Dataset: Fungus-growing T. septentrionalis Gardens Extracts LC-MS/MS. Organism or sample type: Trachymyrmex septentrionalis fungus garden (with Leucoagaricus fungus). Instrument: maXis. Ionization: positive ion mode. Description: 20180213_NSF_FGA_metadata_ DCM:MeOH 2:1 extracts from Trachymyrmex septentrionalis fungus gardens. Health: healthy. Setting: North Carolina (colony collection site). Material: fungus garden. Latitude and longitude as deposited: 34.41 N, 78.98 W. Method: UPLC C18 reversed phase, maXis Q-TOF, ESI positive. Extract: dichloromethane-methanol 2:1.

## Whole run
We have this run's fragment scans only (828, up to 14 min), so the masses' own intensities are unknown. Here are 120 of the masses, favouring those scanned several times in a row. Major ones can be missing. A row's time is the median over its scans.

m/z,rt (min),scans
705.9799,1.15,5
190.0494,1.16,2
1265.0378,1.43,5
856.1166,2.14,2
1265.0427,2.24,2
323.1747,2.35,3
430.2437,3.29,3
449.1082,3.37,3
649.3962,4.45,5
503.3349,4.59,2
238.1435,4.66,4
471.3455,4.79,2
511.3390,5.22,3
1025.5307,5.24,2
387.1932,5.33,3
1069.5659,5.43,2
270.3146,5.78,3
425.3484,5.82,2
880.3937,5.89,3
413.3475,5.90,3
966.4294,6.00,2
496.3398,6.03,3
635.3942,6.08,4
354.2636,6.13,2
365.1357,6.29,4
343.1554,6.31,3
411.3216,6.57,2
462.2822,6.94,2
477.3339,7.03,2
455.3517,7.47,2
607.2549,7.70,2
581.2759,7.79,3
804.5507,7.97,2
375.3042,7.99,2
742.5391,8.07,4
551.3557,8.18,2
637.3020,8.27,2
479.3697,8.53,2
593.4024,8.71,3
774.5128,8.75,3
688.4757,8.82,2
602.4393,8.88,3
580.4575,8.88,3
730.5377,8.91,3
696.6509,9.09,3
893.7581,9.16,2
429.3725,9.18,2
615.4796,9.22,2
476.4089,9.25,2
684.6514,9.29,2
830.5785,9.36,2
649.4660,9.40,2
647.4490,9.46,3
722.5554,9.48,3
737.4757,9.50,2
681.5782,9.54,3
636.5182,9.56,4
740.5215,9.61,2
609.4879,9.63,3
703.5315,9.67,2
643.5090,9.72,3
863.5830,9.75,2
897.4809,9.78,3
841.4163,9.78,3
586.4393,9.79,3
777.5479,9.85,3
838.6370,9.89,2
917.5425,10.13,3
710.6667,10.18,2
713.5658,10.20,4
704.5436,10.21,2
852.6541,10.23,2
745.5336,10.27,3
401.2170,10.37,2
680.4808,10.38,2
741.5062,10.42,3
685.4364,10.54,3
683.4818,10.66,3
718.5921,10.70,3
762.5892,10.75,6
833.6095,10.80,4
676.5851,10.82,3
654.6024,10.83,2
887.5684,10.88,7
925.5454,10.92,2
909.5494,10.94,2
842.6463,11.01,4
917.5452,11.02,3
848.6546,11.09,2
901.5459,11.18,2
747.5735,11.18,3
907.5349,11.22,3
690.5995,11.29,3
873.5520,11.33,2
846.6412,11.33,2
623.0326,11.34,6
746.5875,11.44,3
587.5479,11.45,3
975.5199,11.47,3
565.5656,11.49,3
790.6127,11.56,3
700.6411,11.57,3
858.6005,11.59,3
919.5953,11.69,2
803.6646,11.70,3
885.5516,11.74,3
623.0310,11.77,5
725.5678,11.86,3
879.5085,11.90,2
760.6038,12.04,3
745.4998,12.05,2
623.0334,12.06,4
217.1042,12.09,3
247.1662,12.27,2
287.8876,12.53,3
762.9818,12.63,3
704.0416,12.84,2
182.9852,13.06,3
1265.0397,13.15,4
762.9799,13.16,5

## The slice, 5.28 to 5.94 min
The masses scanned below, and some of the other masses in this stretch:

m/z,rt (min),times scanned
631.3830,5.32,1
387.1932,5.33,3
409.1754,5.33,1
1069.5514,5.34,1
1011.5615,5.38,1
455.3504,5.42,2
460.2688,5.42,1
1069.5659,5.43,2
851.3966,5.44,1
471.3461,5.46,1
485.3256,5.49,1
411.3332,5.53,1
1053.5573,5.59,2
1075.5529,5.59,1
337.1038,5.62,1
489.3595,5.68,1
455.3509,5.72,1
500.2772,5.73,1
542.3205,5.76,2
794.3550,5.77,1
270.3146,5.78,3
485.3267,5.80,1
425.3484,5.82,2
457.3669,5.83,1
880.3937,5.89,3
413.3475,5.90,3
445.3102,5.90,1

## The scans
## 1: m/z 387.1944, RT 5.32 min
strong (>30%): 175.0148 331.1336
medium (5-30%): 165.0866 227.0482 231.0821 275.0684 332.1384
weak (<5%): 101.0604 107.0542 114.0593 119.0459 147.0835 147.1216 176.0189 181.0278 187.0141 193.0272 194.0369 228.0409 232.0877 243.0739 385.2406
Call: Best ion formula, uncertain: C19H32O6P+.
Fragment ions: 175.0148 C6H8O4P+ | 227.0482 C10H12O4P+ | 275.0684 C11H16O6P+
Structure candidates for C19H31O6P [M+H]+, most likely first: 18% CC(C)(C)c1ccc(OP2(=O)OCC(CO)(CO)CO2)c(C(C)(C)C)c1 (in silico) | 82% other

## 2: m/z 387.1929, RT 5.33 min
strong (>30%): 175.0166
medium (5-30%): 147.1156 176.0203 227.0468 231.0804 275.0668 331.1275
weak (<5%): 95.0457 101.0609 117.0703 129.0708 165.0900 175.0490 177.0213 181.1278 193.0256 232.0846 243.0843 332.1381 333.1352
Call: Best ion formula, uncertain: C19H32O6P+.
Fragment ions: 165.0900 C10H13O2+ | 175.0166 C6H8O4P+ | 227.0468 C10H12O4P+ | 275.0668 C11H16O6P+
Structure candidates for C19H31O6P [M+H]+, most likely first: 18% CC(C)(C)c1ccc(OP2(=O)OCC(CO)(CO)CO2)c(C(C)(C)C)c1 (in silico) | 82% other

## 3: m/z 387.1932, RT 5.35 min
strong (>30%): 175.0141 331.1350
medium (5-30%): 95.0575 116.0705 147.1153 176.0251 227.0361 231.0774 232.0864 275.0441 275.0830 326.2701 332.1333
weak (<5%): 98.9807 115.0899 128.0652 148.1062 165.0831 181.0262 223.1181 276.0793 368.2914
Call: Best ion formula, uncertain: C21H27N2O5+.
Fragment ions: 116.0705 C5H10NO2+ | 231.0774 C12H11N2O3+

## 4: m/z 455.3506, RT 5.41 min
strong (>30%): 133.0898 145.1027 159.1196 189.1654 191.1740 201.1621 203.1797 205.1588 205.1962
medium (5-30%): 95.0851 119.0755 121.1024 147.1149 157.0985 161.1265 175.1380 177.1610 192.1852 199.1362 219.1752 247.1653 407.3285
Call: The ion is C30H47O3+. Some main peaks are unassigned, so the spectrum may be mixed.

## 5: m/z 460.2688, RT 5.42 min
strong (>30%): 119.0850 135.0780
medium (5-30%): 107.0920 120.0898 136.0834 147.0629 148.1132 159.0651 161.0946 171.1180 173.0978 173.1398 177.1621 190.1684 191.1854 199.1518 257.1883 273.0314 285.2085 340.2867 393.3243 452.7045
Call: The ion is C26H38NO6+. A better scan would help confirm this.

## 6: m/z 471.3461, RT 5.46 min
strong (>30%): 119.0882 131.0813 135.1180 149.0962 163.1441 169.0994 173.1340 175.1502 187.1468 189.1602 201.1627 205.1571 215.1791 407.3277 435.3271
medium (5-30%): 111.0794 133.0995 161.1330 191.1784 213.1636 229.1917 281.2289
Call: The ion is C30H47O4+.

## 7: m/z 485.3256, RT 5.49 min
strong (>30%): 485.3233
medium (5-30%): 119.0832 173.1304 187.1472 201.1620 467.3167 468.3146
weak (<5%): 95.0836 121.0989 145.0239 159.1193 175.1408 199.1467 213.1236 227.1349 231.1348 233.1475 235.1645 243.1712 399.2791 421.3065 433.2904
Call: The ion is C30H45O5+. A better scan would help confirm this.

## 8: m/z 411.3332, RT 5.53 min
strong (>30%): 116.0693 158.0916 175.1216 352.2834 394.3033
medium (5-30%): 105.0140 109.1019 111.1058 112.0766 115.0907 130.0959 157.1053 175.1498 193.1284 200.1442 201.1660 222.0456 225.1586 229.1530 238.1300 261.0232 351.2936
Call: Formula candidates: C22H43N4O3+ 0.76. Top candidate: [M+H]+ of C22H42N4O3. Under C22H43N4O3+: fragment formulas: 352.2834 C21H38NO3+, 229.1530 C11H21N2O3+, 225.1586 C12H21N2O2+, 200.1442 C14H18N+, 193.1284 C6H17N4O3+, 158.0916 C6H12N3O2+, 112.0766 C6H10NO+, 109.1019 C8H13+. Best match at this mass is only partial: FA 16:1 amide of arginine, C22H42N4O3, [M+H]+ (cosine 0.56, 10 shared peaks).

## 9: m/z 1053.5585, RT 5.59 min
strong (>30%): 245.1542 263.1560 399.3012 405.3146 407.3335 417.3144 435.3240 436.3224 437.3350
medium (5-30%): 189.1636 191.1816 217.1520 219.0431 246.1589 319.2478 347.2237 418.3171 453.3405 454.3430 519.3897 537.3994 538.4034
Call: Best ion formula, uncertain: C54H85O20+.
Fragment ions: 189.1636 C14H21+ | 245.1542 C16H21O2+ | 319.2478 C17H35O5+ | 347.2237 C21H31O4+ | 405.3146 C29H41O+ | 407.3335 C29H43O+ | 417.3144 C30H41O+ | 435.3240 C30H43O2+ | 453.3405 C23H49O8+ | 454.3430 C30H46O3+• | 519.3897 C28H55O8+

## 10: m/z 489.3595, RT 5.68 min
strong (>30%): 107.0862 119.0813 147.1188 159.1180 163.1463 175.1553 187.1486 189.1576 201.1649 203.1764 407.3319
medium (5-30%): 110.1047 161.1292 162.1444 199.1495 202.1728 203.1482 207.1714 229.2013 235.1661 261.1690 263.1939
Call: The ion is C30H49O5+. Some main peaks are unassigned, so the spectrum may be mixed.

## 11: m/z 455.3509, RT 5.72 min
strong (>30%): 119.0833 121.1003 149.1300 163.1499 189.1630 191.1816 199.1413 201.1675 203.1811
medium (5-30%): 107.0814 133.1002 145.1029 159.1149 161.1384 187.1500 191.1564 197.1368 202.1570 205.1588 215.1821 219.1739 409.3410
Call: Ion C30H47O3+, likely [M+H]+ of C30H46O3; structure open. Some main peaks are unassigned, so the spectrum may be mixed.

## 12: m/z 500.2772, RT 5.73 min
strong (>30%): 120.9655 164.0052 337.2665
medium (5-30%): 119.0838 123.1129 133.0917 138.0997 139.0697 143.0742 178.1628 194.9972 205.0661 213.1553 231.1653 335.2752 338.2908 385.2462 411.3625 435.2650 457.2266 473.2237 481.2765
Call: Best ion formula, uncertain: C23H44NNaO7P+. This ion alone may not settle the call.

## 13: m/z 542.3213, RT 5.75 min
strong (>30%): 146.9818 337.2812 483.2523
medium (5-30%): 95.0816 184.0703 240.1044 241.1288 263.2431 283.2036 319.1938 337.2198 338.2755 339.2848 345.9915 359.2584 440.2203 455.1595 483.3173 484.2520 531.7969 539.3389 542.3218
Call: Tentatively the lipid LPC 18:2 (C26H50NO7P, [M+Na]+).
Fragment ions: 146.9818 C2H5NaO4P+ | 440.2203 C20H36NNaO6P+ | 483.2523 C23H41NaO7P+ | 542.3218 C26H50NNaO7P+ (precursor)

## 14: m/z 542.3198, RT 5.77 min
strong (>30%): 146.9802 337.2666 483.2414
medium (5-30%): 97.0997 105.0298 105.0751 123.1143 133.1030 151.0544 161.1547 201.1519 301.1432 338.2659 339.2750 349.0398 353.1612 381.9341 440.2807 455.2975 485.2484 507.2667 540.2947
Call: Best ion formula, uncertain: C26H50NNaO7P+. A better scan would help confirm this.

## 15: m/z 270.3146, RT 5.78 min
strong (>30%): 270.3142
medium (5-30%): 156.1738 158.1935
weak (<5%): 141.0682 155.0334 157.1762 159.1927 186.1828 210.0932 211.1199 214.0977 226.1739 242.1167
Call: The ion is C18H40N+. A better scan would help confirm this.

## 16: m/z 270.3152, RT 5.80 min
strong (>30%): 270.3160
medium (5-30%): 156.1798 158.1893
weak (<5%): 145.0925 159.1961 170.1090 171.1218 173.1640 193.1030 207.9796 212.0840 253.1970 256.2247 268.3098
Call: The ion is C18H40N+.

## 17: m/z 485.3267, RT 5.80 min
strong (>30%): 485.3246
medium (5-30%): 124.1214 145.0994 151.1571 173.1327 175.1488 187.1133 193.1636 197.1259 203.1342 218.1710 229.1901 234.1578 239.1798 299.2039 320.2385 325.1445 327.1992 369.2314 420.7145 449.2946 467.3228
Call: Small ions: 173.1327 C13H17+.

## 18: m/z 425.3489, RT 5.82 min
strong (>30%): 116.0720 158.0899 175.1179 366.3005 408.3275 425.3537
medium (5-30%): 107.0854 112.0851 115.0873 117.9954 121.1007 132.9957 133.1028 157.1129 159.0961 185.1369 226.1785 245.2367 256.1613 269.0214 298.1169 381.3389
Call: Small ions: 115.0873 C5H11N2O+, 107.0854 C8H11+.

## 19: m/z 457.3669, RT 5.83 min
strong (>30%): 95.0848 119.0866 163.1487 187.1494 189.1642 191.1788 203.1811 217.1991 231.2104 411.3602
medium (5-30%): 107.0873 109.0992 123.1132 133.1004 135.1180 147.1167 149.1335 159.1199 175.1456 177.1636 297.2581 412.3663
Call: Ion C30H49O3+, likely [M+H]+ of C30H48O3; structure open.
Fragment ions: 95.0848 C7H11+ | 119.0866 C9H11+ | 133.1004 C10H13+ | 135.1180 C10H15+ | 147.1167 C11H15+ | 149.1335 C11H17+ | 163.1487 C12H19+ | 177.1636 C13H21+ | 187.1494 C14H19+ | 189.1642 C14H21+ | 191.1788 C14H23+ | 203.1811 C15H23+ | 231.2104 C17H27+ | 297.2581 C22H33+ | 411.3602 C29H47O+

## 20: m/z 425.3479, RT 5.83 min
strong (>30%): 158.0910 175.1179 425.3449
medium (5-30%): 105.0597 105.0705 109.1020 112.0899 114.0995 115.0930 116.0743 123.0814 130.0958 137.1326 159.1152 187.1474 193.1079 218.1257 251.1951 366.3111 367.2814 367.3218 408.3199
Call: Precursor loses NH3 to 408.3199. Small ions: 137.1326 C10H17+, 123.0814 C8H11O+, 109.1020 C8H13+, 105.0705 C8H9+.

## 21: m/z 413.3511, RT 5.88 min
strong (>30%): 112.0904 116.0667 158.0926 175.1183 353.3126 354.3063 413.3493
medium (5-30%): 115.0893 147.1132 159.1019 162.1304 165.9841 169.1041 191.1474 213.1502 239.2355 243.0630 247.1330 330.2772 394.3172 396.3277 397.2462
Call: The ion is C22H45N4O3+. A better scan would help confirm this.

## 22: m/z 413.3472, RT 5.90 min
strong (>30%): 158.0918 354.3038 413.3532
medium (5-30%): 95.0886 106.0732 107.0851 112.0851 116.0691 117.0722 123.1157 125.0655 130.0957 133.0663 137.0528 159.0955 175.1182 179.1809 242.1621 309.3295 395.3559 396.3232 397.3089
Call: Precursor loses NH3 to 396.3232.

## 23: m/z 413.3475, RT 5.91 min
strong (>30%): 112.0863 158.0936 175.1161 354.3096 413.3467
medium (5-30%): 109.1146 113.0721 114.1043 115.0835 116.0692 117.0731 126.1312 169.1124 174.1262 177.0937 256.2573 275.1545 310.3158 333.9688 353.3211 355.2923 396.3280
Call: [M+H]+ of C22H44N4O3; probably C16:0 N-Acyl Arginine, CCCCCCCCCCCCCCCC(=O)NC(CCCN=C(N)N)C(=O)O or a near isomer.

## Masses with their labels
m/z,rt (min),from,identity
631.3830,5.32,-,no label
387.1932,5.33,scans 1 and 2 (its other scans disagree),tentatively C19H32O6P+
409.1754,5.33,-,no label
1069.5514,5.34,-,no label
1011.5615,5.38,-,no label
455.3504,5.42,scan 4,probably C30H47O3+ (the spectrum may be mixed)
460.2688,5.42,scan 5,probably C26H38NO6+
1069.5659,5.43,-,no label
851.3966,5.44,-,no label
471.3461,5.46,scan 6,probably C30H47O4+
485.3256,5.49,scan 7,probably C30H45O5+
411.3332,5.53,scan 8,no label
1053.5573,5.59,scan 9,tentatively C54H85O20+
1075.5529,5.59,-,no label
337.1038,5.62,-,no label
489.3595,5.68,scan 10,probably C30H49O5+ (the spectrum may be mixed)
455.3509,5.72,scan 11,probably C30H46O3 [M+H]+ (the spectrum may be mixed)
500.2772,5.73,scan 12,tentatively C23H44NNaO7P+
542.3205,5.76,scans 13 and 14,"tentatively LPC 18:2, C26H50NO7P [M+Na]+"
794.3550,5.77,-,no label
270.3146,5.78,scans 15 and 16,probably C18H40N+
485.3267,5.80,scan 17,no label
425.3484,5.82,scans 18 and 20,no label
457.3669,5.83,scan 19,probably C30H48O3 [M+H]+
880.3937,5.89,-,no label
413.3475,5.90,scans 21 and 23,"likely C16:0 N-Acyl Arginine or an isomer, C22H44N4O3 [M+H]+"
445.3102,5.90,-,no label